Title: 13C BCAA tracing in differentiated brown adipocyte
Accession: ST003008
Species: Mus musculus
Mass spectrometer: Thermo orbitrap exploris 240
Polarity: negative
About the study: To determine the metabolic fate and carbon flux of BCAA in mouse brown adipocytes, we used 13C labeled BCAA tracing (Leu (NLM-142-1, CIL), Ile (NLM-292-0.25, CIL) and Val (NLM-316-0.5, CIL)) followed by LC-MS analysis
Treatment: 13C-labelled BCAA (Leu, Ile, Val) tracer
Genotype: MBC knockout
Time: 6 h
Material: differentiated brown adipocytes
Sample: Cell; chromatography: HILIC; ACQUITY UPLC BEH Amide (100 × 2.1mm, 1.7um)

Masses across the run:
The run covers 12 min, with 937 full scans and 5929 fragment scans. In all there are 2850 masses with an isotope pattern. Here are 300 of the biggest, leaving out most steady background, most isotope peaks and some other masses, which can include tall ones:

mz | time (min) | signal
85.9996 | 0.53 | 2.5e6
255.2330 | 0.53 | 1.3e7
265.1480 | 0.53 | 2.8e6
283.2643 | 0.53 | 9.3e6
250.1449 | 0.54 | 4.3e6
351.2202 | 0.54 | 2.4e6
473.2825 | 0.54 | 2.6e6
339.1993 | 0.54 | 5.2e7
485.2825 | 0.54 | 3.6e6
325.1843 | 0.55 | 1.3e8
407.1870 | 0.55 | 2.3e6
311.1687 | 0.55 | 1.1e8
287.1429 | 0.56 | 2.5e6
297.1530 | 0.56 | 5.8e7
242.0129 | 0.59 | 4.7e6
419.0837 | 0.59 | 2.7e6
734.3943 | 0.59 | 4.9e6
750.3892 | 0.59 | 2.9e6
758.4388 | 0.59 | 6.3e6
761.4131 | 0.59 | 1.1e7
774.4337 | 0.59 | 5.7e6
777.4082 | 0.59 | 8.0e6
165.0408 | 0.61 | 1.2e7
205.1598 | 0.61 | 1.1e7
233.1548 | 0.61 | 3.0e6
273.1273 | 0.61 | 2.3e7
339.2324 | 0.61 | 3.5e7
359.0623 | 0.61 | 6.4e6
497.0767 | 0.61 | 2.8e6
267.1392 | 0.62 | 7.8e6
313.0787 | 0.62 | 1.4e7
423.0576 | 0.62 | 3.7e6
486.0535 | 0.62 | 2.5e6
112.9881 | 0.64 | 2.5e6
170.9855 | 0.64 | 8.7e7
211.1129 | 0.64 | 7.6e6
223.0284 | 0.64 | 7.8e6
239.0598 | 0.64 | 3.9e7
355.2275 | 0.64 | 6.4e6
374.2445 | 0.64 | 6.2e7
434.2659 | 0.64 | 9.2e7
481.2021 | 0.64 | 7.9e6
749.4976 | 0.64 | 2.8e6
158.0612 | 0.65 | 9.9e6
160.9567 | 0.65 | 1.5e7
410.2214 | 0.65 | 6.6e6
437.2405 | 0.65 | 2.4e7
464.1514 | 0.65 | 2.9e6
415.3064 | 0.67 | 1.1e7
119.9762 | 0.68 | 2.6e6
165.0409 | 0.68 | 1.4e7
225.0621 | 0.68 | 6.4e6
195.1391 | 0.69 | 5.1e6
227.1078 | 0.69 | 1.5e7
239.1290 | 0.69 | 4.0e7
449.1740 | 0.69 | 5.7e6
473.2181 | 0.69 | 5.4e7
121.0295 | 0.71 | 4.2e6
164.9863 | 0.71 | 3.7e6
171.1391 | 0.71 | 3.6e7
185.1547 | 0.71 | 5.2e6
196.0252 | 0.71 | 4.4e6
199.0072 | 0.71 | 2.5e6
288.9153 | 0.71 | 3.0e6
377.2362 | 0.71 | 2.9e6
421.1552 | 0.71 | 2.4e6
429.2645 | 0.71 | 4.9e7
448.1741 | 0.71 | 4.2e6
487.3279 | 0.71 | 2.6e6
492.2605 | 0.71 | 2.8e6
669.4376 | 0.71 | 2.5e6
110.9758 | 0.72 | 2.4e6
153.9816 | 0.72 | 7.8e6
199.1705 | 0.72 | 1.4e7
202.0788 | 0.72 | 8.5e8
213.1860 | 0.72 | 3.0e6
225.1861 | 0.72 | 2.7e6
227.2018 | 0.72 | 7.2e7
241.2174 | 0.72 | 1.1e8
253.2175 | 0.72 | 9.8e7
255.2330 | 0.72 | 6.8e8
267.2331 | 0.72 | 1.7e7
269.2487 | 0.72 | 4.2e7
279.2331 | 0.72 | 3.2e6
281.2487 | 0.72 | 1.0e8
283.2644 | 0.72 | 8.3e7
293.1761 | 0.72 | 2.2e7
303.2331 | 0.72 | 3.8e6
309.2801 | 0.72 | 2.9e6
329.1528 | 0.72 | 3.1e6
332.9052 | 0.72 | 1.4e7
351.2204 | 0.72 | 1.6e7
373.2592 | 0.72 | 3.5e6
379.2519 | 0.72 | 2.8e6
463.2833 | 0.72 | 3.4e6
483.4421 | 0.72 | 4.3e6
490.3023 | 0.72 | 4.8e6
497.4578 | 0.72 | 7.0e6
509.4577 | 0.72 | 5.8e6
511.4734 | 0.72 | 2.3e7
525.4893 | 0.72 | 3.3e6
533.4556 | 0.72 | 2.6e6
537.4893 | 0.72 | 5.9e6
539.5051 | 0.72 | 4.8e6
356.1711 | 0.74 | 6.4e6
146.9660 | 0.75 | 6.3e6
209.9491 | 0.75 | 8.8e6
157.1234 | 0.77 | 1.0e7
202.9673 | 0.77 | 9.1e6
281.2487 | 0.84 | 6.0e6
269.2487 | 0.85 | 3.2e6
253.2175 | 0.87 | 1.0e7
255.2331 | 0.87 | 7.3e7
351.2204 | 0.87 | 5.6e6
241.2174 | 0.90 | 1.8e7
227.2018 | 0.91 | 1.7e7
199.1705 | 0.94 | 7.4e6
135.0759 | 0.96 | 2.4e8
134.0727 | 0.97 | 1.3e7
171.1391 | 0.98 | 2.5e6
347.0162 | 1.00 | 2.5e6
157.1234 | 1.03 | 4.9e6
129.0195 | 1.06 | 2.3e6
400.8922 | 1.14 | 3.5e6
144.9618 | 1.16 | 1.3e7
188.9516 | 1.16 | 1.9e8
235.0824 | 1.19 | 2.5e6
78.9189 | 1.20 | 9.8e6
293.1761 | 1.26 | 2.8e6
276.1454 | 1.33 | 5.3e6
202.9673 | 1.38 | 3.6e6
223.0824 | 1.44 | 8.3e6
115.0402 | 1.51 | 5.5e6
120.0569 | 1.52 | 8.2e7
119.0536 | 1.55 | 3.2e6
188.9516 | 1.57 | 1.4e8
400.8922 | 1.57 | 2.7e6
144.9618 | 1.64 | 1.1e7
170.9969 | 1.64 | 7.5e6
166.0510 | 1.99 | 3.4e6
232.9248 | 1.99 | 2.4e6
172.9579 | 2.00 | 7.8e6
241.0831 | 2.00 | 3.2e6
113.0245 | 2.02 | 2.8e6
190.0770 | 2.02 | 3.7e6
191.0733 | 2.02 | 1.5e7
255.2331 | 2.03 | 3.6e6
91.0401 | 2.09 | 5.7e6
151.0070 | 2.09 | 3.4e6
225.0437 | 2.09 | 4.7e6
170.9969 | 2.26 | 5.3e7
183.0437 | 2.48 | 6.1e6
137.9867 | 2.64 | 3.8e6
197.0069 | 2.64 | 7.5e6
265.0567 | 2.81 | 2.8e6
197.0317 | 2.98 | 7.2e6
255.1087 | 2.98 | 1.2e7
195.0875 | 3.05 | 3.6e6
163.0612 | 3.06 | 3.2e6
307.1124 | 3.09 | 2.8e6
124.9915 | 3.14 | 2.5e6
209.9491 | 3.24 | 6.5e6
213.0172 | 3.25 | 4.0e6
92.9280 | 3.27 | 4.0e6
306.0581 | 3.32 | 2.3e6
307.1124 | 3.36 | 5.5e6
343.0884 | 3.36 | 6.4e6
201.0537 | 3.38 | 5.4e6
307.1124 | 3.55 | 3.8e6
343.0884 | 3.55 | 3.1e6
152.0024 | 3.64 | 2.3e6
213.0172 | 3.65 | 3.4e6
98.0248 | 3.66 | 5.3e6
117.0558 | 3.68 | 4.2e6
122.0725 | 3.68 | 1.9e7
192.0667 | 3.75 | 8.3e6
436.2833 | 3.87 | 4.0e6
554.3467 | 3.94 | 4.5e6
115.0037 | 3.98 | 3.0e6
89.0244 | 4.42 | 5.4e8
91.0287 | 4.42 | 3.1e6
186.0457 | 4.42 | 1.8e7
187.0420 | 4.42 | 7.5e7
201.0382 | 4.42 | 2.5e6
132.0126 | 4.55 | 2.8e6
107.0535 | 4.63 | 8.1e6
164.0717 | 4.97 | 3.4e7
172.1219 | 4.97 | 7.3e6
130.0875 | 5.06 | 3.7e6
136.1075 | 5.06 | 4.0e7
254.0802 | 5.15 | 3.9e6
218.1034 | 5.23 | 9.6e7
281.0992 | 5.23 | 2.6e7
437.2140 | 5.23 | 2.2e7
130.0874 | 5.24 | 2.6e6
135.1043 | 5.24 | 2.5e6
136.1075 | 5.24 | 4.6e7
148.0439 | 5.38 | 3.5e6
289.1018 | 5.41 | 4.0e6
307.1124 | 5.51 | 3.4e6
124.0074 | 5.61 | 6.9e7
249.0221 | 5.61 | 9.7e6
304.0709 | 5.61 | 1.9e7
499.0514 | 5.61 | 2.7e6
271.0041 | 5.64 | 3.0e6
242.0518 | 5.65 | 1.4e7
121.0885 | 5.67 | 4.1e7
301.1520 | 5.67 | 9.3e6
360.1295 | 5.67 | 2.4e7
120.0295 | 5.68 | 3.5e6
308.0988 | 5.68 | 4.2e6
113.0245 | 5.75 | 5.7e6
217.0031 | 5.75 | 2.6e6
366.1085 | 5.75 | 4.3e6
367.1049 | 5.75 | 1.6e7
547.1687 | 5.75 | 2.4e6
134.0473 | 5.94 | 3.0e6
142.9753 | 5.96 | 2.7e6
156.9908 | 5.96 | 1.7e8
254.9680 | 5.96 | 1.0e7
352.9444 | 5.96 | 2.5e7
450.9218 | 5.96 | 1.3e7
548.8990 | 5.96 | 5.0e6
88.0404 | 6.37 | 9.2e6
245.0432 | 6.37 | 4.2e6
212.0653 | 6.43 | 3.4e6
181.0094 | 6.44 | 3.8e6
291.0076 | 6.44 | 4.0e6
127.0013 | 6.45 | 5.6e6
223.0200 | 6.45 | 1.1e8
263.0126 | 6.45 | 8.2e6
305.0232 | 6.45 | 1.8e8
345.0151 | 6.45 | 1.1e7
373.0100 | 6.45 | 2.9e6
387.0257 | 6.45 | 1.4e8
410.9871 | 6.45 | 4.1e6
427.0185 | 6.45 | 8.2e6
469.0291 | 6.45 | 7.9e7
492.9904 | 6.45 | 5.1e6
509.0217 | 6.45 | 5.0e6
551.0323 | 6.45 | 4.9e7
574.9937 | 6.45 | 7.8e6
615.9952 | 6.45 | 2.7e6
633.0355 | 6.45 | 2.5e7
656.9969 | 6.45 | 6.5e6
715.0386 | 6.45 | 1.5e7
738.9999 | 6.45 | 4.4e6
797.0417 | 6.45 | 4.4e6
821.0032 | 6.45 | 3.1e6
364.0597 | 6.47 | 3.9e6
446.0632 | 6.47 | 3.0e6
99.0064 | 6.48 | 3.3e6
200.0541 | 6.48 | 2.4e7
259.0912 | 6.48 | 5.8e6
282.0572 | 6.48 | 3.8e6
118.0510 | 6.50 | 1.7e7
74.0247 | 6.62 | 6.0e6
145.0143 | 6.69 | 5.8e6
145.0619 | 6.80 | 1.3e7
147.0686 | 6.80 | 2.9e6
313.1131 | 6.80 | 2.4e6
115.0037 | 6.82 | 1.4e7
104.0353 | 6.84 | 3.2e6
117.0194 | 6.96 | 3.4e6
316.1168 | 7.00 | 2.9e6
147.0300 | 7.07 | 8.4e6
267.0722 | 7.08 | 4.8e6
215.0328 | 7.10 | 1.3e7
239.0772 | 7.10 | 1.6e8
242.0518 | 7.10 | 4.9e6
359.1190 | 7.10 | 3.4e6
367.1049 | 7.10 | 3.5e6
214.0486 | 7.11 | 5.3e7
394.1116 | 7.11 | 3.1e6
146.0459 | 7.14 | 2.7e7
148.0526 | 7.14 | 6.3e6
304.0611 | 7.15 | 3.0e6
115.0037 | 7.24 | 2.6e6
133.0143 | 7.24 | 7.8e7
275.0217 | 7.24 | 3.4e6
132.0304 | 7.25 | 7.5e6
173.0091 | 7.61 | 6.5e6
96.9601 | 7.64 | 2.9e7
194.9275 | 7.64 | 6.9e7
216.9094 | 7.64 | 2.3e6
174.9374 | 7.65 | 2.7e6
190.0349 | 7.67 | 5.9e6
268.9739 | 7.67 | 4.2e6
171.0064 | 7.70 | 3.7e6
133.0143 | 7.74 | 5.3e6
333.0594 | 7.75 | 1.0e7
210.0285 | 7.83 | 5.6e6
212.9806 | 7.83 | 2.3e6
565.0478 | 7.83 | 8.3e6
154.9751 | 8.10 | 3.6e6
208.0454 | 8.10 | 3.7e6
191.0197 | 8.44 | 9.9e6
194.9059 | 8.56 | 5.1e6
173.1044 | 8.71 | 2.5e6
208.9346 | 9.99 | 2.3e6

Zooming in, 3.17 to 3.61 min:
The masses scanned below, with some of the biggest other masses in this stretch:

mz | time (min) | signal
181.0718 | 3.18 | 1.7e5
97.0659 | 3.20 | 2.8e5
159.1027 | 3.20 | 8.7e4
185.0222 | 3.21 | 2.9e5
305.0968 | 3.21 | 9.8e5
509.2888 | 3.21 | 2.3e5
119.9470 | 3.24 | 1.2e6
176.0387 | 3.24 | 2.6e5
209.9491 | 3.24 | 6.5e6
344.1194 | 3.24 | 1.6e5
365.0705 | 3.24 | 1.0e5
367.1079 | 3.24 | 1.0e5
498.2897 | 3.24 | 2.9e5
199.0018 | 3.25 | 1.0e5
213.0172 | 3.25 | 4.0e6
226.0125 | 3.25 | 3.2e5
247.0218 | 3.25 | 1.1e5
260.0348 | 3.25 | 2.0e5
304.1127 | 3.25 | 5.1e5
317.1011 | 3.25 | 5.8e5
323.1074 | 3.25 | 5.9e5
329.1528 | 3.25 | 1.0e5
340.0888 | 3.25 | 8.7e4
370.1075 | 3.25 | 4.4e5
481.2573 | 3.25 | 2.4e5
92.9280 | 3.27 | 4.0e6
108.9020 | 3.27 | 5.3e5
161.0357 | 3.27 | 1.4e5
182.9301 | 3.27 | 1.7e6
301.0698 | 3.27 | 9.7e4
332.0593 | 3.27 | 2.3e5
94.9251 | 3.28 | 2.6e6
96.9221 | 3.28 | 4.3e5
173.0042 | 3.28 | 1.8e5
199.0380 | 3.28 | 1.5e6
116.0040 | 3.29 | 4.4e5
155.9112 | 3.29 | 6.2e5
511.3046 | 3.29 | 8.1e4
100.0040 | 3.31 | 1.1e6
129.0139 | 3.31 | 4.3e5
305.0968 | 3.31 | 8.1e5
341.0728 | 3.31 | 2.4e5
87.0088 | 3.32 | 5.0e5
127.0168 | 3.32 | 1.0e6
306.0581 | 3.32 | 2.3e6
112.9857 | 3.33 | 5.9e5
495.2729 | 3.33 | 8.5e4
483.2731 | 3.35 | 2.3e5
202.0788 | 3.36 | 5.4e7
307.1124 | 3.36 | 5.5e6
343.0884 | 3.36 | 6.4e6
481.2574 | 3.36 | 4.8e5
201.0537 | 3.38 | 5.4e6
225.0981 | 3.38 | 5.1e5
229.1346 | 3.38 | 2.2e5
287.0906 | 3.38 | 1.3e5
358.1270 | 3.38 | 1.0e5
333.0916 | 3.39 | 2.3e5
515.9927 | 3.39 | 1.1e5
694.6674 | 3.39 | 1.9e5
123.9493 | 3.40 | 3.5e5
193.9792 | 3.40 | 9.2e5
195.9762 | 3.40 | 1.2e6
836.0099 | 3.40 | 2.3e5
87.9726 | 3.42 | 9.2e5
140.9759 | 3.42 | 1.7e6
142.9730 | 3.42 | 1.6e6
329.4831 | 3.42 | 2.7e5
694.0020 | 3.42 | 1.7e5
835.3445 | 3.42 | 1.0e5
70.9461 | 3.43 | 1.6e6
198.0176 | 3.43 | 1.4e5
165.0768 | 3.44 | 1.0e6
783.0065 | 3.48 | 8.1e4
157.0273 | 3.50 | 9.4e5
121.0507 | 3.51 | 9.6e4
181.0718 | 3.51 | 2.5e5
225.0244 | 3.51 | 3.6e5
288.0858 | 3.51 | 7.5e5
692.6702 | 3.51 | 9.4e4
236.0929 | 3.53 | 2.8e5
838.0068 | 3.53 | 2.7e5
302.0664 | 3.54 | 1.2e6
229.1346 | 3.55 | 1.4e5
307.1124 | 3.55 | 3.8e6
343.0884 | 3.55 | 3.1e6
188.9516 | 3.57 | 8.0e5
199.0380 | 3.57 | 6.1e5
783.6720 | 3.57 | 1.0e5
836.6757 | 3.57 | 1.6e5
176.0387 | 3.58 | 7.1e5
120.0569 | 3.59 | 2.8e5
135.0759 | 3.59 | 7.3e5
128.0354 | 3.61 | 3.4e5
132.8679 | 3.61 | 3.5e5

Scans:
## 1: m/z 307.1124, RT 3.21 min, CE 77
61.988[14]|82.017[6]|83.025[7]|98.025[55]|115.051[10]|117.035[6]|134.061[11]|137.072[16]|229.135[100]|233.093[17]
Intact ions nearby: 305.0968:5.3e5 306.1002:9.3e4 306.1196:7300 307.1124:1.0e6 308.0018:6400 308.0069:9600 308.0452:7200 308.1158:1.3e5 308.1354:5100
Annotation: Ion formula C15H19N2O3S-; adduct and structure open. Estimated probability 0.93. Class: Carboxylic acids and derivatives.
Peak formulas, by exact mass:
- 83.025 C3H3N2O-
- 98.025 C4H4NO2-
- 115.051 C4H7N2O2-
- 117.035 C8H5O-
- 134.061 C8H8NO-
- 137.072 C7H9N2O-
- 229.135 C14H17N2O- (loss of CH2O2S)
- 233.093 C12H13N2O3- (loss of C3H6S)

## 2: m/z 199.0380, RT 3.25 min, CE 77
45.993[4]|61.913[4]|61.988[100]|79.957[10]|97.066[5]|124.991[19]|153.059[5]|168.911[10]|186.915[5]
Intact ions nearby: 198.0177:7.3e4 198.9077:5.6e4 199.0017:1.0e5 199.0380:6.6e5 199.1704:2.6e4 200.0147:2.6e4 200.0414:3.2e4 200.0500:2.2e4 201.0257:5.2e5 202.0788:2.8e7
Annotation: Tentative composition C6H12ClO5-. This ion alone may not settle the call. Much of the strong signal is not assigned to this ion.

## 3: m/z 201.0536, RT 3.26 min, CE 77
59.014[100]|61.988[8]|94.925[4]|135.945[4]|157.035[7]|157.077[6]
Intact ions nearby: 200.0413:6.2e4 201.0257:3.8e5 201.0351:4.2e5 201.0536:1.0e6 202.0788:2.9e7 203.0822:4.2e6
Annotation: Tentative composition C6H14ClO5-. This ion alone may not settle the call. Estimated probability 0.56.
Peak formulas, by exact mass:
- 59.014 C2H3O2-

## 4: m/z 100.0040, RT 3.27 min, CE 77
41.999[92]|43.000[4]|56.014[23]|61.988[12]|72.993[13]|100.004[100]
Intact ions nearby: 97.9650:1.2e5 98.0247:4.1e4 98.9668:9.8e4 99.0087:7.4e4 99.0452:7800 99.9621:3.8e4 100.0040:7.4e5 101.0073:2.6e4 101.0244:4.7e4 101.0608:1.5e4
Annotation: Ion formula C3H2NO3-; adduct and structure open. Estimated probability 1.00.
Peak formulas, by exact mass:
- 41.999 CNO- (loss of C2H2O2)
- 56.014 C2H2NO- (loss of CO2)
- 72.993 C2HO3- (loss of HCN)
- 100.004 C3H2NO3- precursor

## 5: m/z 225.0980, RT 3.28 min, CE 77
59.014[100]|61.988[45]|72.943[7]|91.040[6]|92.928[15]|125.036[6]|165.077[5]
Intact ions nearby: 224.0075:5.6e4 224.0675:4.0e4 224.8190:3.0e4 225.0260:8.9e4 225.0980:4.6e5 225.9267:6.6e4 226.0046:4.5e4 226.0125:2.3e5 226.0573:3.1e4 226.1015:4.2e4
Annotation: Ion formula C8H17O7-; adduct and structure open. Estimated probability 1.00.
Peak formulas, by exact mass:
- 59.014 C2H3O2-
- 91.040 C3H7O3-
- 165.077 C6H13O5- (loss of C2H4O2)

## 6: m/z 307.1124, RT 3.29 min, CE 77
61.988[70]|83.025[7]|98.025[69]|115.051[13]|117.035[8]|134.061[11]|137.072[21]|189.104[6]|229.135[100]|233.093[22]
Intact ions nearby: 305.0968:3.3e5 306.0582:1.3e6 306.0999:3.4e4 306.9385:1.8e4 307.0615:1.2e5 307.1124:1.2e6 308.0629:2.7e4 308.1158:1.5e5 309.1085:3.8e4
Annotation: Ion formula C15H19N2O3S-; adduct and structure open. Estimated probability 0.93. Class: Carboxylic acids and derivatives.
Peak formulas, by exact mass:
- 83.025 C3H3N2O-
- 98.025 C4H4NO2-
- 115.051 C4H7N2O2-
- 117.035 C8H5O-
- 134.061 C8H8NO-
- 137.072 C7H9N2O-
- 189.104 C11H13N2O-
- 229.135 C14H17N2O- (loss of CH2O2S)
- 233.093 C12H13N2O3- (loss of C3H6S)

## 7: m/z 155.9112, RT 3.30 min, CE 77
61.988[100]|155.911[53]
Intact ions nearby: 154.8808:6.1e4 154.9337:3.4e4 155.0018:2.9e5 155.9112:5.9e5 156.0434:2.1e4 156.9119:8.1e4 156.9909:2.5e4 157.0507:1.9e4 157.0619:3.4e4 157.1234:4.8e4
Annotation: Likely inorganic or metal-containing ion. This scan alone may not settle the call. Estimated probability 0.78.

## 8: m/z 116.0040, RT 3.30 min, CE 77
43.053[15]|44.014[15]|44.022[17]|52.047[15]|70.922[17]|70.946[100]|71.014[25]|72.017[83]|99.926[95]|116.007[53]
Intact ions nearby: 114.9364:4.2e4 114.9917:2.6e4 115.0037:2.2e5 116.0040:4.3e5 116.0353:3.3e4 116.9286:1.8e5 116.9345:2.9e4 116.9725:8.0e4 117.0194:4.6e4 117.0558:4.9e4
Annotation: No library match. No formula scored well. Mass differences fit C2H7N to 70.946.

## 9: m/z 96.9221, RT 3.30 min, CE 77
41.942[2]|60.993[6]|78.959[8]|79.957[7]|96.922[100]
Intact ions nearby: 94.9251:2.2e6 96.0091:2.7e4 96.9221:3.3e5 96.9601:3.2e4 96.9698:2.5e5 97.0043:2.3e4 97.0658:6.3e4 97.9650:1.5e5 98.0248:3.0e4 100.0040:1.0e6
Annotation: Likely inorganic or metal-containing ion. This scan alone may not settle the call. Estimated probability 0.78. The spectrum may be mixed.

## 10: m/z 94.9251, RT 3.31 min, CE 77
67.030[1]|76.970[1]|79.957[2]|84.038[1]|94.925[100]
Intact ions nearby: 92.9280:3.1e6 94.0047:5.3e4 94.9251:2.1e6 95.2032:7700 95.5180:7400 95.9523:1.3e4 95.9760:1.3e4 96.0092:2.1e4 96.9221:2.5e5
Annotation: Likely inorganic or metal-containing ion. This scan alone may not settle the call. Estimated probability 0.78.

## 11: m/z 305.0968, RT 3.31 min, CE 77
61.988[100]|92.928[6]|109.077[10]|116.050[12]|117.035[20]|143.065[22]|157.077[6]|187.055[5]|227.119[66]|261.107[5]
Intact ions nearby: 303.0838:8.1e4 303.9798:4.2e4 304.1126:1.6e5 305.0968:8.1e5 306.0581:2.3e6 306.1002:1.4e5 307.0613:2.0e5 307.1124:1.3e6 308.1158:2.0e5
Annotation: Ion formula C15H17N2O3S-; adduct and structure open. Estimated probability 0.95.
Peak formulas, by exact mass:
- 109.077 C6H9N2-
- 116.050 C8H6N-
- 117.035 C8H5O-
- 143.065 C6H11N2S-
- 157.077 C10H9N2-
- 187.055 C7H11N2O2S-
- 227.119 C14H15N2O- (loss of CH2O2S)
- 261.107 C14H17N2OS- (loss of CO2)

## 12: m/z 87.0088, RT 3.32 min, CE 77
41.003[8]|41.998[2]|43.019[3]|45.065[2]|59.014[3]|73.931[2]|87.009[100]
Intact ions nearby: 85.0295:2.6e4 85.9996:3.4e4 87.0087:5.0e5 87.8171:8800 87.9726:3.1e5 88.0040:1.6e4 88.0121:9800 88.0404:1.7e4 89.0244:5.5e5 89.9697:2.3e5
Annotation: Ion formula C3H3O3-; adduct and structure open. Estimated probability 1.00.
Peak formulas, by exact mass:
- 41.003 C2HO- (loss of CH2O2)
- 43.019 C2H3O- (loss of CO2)
- 59.014 C2H3O2- (loss of CO)
- 87.009 C3H3O3- precursor

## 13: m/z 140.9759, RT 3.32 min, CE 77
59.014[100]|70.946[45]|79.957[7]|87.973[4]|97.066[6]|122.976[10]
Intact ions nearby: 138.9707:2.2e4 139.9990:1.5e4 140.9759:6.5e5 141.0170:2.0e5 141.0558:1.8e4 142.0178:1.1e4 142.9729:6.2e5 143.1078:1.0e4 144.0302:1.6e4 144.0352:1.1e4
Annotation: Likely inorganic or metal-containing ion. Estimated probability 0.80.

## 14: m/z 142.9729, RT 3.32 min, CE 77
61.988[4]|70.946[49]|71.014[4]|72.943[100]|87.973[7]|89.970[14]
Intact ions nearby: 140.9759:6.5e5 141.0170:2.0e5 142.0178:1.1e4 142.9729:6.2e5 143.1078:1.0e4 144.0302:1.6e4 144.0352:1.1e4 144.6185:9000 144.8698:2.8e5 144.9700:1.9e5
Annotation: Likely inorganic or metal-containing ion. Estimated probability 0.80.

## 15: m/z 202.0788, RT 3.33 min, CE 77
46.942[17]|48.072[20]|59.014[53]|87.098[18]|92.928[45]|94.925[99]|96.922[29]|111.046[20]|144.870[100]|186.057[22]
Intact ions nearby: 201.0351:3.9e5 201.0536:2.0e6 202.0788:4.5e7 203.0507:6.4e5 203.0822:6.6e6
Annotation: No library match. No formula scored well.

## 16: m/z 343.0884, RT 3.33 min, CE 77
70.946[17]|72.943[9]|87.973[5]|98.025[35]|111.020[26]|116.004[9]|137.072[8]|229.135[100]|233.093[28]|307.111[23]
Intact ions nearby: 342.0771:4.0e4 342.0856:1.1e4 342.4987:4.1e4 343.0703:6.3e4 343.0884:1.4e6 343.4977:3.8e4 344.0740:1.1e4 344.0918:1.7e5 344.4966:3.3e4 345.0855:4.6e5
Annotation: Likely benzylpenilloic acid, CC1(C)SC(CNC(=O)Cc2ccccc2)NC1C(=O)O (C15H20N2O3S, [M+Cl]-). This ion alone may not settle the call. Estimated probability 0.71.
Peak formulas, by exact mass:
- 98.025 C4H4NO2-
- 111.020 C4H3N2O2-
- 137.072 C7H9N2O-
- 229.135 C14H17N2O-
- 233.093 C12H13N2O3-

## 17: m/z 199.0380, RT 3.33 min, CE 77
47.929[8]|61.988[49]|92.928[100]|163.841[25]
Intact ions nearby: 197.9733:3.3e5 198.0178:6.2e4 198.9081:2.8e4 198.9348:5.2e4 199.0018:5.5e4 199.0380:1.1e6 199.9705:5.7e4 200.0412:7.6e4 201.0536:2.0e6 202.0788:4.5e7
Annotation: Likely inorganic or metal-containing ion. Estimated probability 0.80.

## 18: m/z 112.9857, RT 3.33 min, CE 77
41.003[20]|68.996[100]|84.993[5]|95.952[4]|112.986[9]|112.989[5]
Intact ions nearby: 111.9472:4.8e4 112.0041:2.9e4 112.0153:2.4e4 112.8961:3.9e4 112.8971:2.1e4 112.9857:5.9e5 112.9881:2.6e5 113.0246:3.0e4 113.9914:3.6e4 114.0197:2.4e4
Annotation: Likely Trifluoroacetic acid, O=C(O)C(F)(F)F (C2HF3O2, [M-H]-). Estimated probability 0.81. Class: Carboxylic acids and derivatives.
Peak formulas, by exact mass:
- 68.996 CF3- (loss of CO2)
- 112.986 C2F3O2- precursor
Structure candidates for C2HF3O2 [M-H]-, most likely first:
- Trifluoroacetic acid, O=C(O)C(F)(F)F, p=81%
- other, p=19%

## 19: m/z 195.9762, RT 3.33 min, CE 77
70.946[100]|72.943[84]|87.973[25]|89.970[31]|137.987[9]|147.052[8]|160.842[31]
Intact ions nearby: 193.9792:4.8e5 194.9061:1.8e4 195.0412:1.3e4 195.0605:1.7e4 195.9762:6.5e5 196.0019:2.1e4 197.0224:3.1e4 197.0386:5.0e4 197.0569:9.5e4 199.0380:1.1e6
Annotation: Likely inorganic or metal-containing ion. Estimated probability 0.80.

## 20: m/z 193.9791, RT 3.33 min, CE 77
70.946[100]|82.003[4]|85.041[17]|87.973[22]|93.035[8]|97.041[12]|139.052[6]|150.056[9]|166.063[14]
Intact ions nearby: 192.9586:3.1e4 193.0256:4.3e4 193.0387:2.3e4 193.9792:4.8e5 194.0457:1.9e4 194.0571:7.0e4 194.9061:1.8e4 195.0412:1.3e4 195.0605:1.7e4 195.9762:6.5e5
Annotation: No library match. No formula scored well.

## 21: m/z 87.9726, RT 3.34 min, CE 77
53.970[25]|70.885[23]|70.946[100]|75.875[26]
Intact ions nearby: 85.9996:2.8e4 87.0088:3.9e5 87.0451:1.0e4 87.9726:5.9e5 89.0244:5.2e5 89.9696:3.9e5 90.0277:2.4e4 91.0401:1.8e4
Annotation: Likely inorganic or metal-containing ion. Estimated probability 0.65.

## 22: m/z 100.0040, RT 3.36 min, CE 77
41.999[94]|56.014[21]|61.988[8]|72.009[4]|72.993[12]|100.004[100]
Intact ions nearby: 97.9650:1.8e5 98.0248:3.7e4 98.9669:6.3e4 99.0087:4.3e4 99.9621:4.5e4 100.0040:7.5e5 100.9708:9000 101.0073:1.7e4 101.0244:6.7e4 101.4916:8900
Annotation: Ion formula C3H2NO3-; adduct and structure open. Estimated probability 1.00.
Peak formulas, by exact mass:
- 41.999 CNO- (loss of C2H2O2)
- 56.014 C2H2NO- (loss of CO2)
- 72.009 C2H2NO2- (loss of CO)
- 72.993 C2HO3- (loss of HCN)
- 100.004 C3H2NO3- precursor

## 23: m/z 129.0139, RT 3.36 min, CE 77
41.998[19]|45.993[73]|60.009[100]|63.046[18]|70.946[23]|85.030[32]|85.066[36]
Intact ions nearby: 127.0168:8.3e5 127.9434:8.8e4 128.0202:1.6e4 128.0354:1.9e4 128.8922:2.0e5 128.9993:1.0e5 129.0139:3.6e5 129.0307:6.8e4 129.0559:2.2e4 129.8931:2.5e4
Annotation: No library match. No formula scored well. The spectrum may be mixed.

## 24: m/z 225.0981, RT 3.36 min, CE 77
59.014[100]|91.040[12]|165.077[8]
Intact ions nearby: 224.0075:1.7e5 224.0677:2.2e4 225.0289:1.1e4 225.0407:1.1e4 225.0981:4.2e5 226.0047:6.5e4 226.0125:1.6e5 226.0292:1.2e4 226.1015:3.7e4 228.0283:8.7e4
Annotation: Ion formula C8H17O7-; adduct and structure open. Estimated probability 1.00.
Peak formulas, by exact mass:
- 59.014 C2H3O2-
- 91.040 C3H7O3-
- 165.077 C6H13O5- (loss of C2H4O2)
Structure candidates for C6H14O5 [M+CH3COO]-, most likely first:
- Diglycerol, OCC(O)COCC(O)CO, p=35%
- 2-(2,3-dihydroxypropoxy)propane-1,3-diol, OCC(O)COC(CO)CO, p=5%
- 2-(1,3-dihydroxypropan-2-yloxy)propane-1,3-diol, OCC(CO)OC(CO)CO, p=3%
- other, p=57%

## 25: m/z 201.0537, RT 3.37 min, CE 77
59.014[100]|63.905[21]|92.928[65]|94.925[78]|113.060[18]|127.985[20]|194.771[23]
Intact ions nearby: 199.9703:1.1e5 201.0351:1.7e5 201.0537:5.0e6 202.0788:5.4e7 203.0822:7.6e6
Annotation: Ion formula C6H14ClO5-; adduct and structure open. This ion alone may not settle the call. Much of the strong signal is not assigned to this ion.

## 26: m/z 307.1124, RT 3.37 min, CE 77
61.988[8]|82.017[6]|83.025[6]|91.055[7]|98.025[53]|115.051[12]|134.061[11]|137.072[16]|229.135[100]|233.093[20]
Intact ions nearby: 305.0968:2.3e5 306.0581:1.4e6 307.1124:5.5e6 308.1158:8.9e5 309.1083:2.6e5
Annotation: Comes out with scan 16, and the two masses fit one molecule, C15H20N2O3S, as [M+Cl]- there and [M-H]- here. So this ion is probably C15H19N2O3S-.
Peak formulas, by exact mass:
- 83.025 C3H3N2O-
- 91.055 C7H7-
- 98.025 C4H4NO2-
- 115.051 C4H7N2O2-
- 134.061 C8H8NO-
- 137.072 C7H9N2O-
- 229.135 C14H17N2O- (loss of CH2O2S)
- 233.093 C12H13N2O3- (loss of C3H6S)

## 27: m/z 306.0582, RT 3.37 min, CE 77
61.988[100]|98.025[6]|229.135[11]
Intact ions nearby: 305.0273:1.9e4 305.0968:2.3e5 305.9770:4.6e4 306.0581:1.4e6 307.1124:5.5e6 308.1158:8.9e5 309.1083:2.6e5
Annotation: Precursor ion composition C9H12N3O9-; no structure assigned.
Peak formulas, by exact mass:
- 98.025 C4H4NO2-

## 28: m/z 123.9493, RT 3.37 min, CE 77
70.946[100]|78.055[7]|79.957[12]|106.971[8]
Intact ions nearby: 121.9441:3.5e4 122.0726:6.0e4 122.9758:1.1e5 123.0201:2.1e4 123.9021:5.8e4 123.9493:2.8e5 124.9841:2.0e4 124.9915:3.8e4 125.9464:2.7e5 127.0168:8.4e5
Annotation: Likely inorganic or metal-containing ion. Estimated probability 0.65.

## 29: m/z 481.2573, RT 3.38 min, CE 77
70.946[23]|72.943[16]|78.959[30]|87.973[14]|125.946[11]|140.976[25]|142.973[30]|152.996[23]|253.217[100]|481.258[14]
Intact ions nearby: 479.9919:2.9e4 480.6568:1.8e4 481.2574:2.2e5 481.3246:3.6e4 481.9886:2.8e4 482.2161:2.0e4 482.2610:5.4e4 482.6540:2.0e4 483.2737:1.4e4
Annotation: [M-H]- of LPG 16:1, C22H43O9P (rule-based lipid annotation).
Peak formulas, by exact mass:
- 78.959 O3P-
- 152.996 C3H6O5P-
- 253.217 C16H29O2-
- 481.258 C22H42O9P- precursor

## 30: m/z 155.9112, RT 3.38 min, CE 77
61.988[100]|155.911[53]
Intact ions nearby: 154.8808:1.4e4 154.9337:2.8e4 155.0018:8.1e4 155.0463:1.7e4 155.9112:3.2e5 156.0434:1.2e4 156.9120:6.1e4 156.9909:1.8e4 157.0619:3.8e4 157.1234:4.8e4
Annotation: Likely inorganic or metal-containing ion. This scan alone may not settle the call. Estimated probability 0.78.

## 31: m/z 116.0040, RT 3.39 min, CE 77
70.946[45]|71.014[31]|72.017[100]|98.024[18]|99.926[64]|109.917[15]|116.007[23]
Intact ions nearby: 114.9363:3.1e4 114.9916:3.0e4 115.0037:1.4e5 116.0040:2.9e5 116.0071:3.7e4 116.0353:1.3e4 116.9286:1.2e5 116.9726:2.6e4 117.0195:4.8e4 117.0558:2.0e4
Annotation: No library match. No formula scored well. Mass differences fit C2H7N to 70.946.

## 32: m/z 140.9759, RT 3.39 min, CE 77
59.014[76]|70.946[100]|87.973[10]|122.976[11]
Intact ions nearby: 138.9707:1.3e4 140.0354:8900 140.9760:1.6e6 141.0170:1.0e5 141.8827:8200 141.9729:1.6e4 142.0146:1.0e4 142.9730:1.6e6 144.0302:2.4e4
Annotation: Likely inorganic or metal-containing ion. Estimated probability 0.80.

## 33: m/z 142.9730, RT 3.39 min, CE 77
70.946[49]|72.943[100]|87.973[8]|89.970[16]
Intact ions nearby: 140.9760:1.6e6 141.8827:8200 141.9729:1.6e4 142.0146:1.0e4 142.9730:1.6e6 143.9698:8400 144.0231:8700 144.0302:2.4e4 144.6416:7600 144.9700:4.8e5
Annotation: Likely inorganic or metal-containing ion. Estimated probability 0.80.

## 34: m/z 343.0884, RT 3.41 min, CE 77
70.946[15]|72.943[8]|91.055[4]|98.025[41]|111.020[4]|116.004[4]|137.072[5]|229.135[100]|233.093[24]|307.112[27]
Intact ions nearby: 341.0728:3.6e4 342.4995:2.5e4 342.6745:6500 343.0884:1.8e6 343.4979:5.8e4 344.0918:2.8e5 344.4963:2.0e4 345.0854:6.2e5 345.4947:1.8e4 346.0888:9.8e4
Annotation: Likely benzylpenilloic acid, CC1(C)SC(CNC(=O)Cc2ccccc2)NC1C(=O)O (C15H20N2O3S, [M+Cl]-). This ion alone may not settle the call. Estimated probability 0.72.
Peak formulas, by exact mass:
- 91.055 C7H7- from *Cc1ccccc1
- 98.025 C4H4NO2-
- 111.020 C4H3N2O2-
- 137.072 C7H9N2O-
- 229.135 C14H17N2O-
- 233.093 C12H13N2O3-
- 307.112 C15H19N2O3S- (loss of HCl)

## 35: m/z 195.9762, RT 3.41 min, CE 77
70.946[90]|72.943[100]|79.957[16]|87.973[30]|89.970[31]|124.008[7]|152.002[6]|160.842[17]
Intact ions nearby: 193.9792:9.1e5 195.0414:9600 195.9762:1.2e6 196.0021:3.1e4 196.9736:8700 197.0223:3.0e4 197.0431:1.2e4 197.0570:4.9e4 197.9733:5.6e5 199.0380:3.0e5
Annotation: Likely inorganic or metal-containing ion. Estimated probability 0.80.

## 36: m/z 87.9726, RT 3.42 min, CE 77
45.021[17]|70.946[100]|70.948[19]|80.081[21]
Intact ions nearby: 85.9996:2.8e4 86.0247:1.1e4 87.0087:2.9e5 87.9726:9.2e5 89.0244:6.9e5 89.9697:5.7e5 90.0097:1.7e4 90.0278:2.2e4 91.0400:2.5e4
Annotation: Likely inorganic or metal-containing ion. Estimated probability 0.65.

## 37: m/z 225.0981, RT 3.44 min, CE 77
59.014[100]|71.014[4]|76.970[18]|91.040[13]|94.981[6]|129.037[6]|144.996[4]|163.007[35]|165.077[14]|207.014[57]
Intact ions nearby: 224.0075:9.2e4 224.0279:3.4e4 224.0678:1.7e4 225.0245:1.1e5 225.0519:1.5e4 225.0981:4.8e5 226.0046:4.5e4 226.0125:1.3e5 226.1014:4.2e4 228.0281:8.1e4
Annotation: C8H17O7-; most likely C6H14O5 as [M+CH3COO]-. No structure assigned. Estimated probability 0.80.
Peak formulas, by exact mass:
- 59.014 C2H3O2-
- 71.014 C3H3O2-
- 91.040 C3H7O3-
- 165.077 C6H13O5- (loss of C2H4O2)
Structure candidates for C6H14O5 [M+CH3COO]-, most likely first:
- Diglycerol, OCC(O)COCC(O)CO, p=34%
- 2-(2,3-dihydroxypropoxy)propane-1,3-diol, OCC(O)COC(CO)CO, p=4%
- other, p=62%

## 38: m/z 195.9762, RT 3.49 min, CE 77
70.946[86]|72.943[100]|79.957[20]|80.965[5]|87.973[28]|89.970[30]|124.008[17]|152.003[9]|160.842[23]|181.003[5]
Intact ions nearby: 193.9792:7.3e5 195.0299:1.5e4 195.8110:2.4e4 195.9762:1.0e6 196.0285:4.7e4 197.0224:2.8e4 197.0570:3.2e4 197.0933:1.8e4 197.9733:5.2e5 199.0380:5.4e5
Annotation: Likely inorganic or metal-containing ion. Estimated probability 0.80.

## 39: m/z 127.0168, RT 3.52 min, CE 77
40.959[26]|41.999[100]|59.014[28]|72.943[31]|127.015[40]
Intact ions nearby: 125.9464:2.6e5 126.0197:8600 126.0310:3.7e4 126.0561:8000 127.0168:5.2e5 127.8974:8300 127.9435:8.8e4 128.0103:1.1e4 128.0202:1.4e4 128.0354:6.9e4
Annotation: Tentative composition C3H8ClO3-.

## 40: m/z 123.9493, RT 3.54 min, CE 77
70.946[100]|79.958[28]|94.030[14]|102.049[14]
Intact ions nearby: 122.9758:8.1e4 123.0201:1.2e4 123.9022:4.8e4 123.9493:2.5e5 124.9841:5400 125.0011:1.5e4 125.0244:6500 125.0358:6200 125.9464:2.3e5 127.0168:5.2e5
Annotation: Likely inorganic or metal-containing ion. This scan alone may not settle the call. Estimated probability 0.78.

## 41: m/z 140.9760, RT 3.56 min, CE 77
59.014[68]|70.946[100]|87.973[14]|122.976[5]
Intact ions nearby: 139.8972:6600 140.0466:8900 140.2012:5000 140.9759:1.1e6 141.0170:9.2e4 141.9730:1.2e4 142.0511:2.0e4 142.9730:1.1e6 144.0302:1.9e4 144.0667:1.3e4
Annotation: Likely inorganic or metal-containing ion. Estimated probability 0.80.

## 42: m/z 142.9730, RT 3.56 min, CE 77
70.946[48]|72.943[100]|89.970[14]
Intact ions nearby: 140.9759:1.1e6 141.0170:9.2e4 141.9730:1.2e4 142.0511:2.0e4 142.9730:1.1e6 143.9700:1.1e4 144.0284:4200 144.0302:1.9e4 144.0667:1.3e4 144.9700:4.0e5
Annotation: Likely inorganic or metal-containing ion. Estimated probability 0.80.

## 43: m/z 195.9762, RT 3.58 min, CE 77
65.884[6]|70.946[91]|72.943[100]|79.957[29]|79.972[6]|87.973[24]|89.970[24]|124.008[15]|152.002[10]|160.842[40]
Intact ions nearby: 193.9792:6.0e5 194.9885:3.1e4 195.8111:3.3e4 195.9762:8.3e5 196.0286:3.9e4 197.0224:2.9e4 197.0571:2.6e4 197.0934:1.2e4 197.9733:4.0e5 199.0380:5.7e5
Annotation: Likely inorganic or metal-containing ion. Estimated probability 0.80.

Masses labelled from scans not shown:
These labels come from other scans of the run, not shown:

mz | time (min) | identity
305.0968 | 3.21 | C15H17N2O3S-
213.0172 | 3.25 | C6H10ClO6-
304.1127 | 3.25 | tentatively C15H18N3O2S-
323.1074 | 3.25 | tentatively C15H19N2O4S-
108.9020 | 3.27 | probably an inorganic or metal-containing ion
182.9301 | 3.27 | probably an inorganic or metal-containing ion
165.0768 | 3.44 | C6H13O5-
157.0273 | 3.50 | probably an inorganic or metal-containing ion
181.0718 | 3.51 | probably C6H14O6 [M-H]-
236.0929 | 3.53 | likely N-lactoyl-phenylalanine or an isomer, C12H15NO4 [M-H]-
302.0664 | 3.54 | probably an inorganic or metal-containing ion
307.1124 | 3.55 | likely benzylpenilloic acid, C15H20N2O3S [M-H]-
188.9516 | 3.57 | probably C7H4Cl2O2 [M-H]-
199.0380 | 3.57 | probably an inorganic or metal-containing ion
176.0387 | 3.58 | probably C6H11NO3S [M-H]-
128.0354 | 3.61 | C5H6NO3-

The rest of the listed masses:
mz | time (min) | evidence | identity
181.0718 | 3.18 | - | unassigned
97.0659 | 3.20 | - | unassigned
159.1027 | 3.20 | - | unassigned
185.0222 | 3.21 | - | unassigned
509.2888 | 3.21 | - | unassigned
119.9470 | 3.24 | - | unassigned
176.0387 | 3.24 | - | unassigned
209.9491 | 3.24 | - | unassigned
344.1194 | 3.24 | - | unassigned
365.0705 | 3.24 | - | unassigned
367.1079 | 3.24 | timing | probably [M+NO3]- of the molecule that gives 304.1127 (tentatively C15H19N3O2S)
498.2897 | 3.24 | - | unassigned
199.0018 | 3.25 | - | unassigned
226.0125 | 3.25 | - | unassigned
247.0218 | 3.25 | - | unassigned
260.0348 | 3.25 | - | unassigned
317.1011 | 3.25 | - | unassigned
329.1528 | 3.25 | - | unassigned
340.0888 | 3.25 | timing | probably [M+Cl]- of the molecule that gives 304.1127 (tentatively C15H19N3O2S)
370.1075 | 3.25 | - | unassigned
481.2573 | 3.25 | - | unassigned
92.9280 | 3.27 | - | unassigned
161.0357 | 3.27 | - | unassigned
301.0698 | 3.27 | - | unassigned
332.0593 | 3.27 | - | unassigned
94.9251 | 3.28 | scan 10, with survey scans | probably an isotope peak of 92.9280
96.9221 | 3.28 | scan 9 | probably an inorganic or metal-containing ion
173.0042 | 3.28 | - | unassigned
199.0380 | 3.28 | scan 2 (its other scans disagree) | tentatively C6H12ClO5- (the spectrum may be mixed)
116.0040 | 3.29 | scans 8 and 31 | unassigned
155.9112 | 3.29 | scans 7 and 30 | probably an inorganic or metal-containing ion
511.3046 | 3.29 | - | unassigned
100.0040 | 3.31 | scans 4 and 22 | C3H2NO3-
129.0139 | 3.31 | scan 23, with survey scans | probably an isotope peak of 127.0168
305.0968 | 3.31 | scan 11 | C15H17N2O3S-
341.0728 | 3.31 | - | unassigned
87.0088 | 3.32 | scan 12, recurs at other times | C3H3O3- (perhaps background, or a peak's tail)
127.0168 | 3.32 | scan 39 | tentatively C3H8ClO3-
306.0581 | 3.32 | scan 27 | C9H12N3O9-
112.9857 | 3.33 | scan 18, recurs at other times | likely Trifluoroacetic acid, C2HF3O2 [M-H]-, usually a lab contaminant (perhaps background, or a peak's tail)
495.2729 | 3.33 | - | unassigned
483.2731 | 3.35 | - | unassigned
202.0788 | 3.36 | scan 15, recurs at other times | unassigned (perhaps background, or a peak's tail)
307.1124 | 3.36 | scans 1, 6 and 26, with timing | probably [M-H]- of the molecule that gives 343.0884 (likely benzylpenilloic acid)
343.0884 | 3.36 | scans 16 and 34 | likely benzylpenilloic acid, C15H20N2O3S [M+Cl]-
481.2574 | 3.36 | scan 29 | LPG 16:1, C22H43O9P [M-H]-
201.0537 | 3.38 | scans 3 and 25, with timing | probably [M+Cl]- of the molecule that gives 225.0981 (C6H14O5)
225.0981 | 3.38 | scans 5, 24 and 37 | probably C6H14O5 [M+CH3COO]-
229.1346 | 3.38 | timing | probably an in-source fragment of the molecule that gives 343.0884 (likely benzylpenilloic acid)
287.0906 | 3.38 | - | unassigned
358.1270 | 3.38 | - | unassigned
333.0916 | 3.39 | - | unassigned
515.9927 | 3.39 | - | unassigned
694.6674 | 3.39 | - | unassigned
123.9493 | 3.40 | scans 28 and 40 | probably an inorganic or metal-containing ion
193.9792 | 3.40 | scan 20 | unassigned
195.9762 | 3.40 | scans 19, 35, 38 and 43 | probably an inorganic or metal-containing ion
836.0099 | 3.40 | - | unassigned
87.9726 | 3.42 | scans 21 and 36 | probably an inorganic or metal-containing ion
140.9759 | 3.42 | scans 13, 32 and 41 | probably an inorganic or metal-containing ion
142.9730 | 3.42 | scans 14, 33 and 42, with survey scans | probably an isotope peak of 140.9759
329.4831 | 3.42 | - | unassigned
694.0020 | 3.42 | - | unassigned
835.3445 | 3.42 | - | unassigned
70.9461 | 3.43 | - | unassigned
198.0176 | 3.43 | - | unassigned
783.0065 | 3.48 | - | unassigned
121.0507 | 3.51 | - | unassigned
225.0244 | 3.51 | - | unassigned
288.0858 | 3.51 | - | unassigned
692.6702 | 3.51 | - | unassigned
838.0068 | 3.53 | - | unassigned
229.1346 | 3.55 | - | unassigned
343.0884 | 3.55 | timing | probably [M+Cl]- of the molecule that gives 307.1124 (likely benzylpenilloic acid)
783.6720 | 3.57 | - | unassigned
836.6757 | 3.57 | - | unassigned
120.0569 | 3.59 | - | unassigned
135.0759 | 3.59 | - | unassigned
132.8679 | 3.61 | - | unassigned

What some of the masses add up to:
- At 3.25 min, 3 masses probably come from one molecule, C15H19N3O2S: 304.1127 [M-H]-, 340.0888 [M+Cl]- and 367.1079 [M+NO3]-.
- At 3.36 min, 3 masses probably come from one molecule, likely benzylpenilloic acid (C15H20N2O3S): 343.0884 [M+Cl]-, 307.1124 [M-H]- and 229.1346 fragment.
- At 3.38 min, 2 masses probably come from one molecule, C6H14O5: 225.0981 [M+CH3COO]- and 201.0537 [M+Cl]-.
- At 3.55 min, 2 masses probably come from one molecule, likely benzylpenilloic acid (C15H20N2O3S): 307.1124 [M-H]- and 343.0884 [M+Cl]-.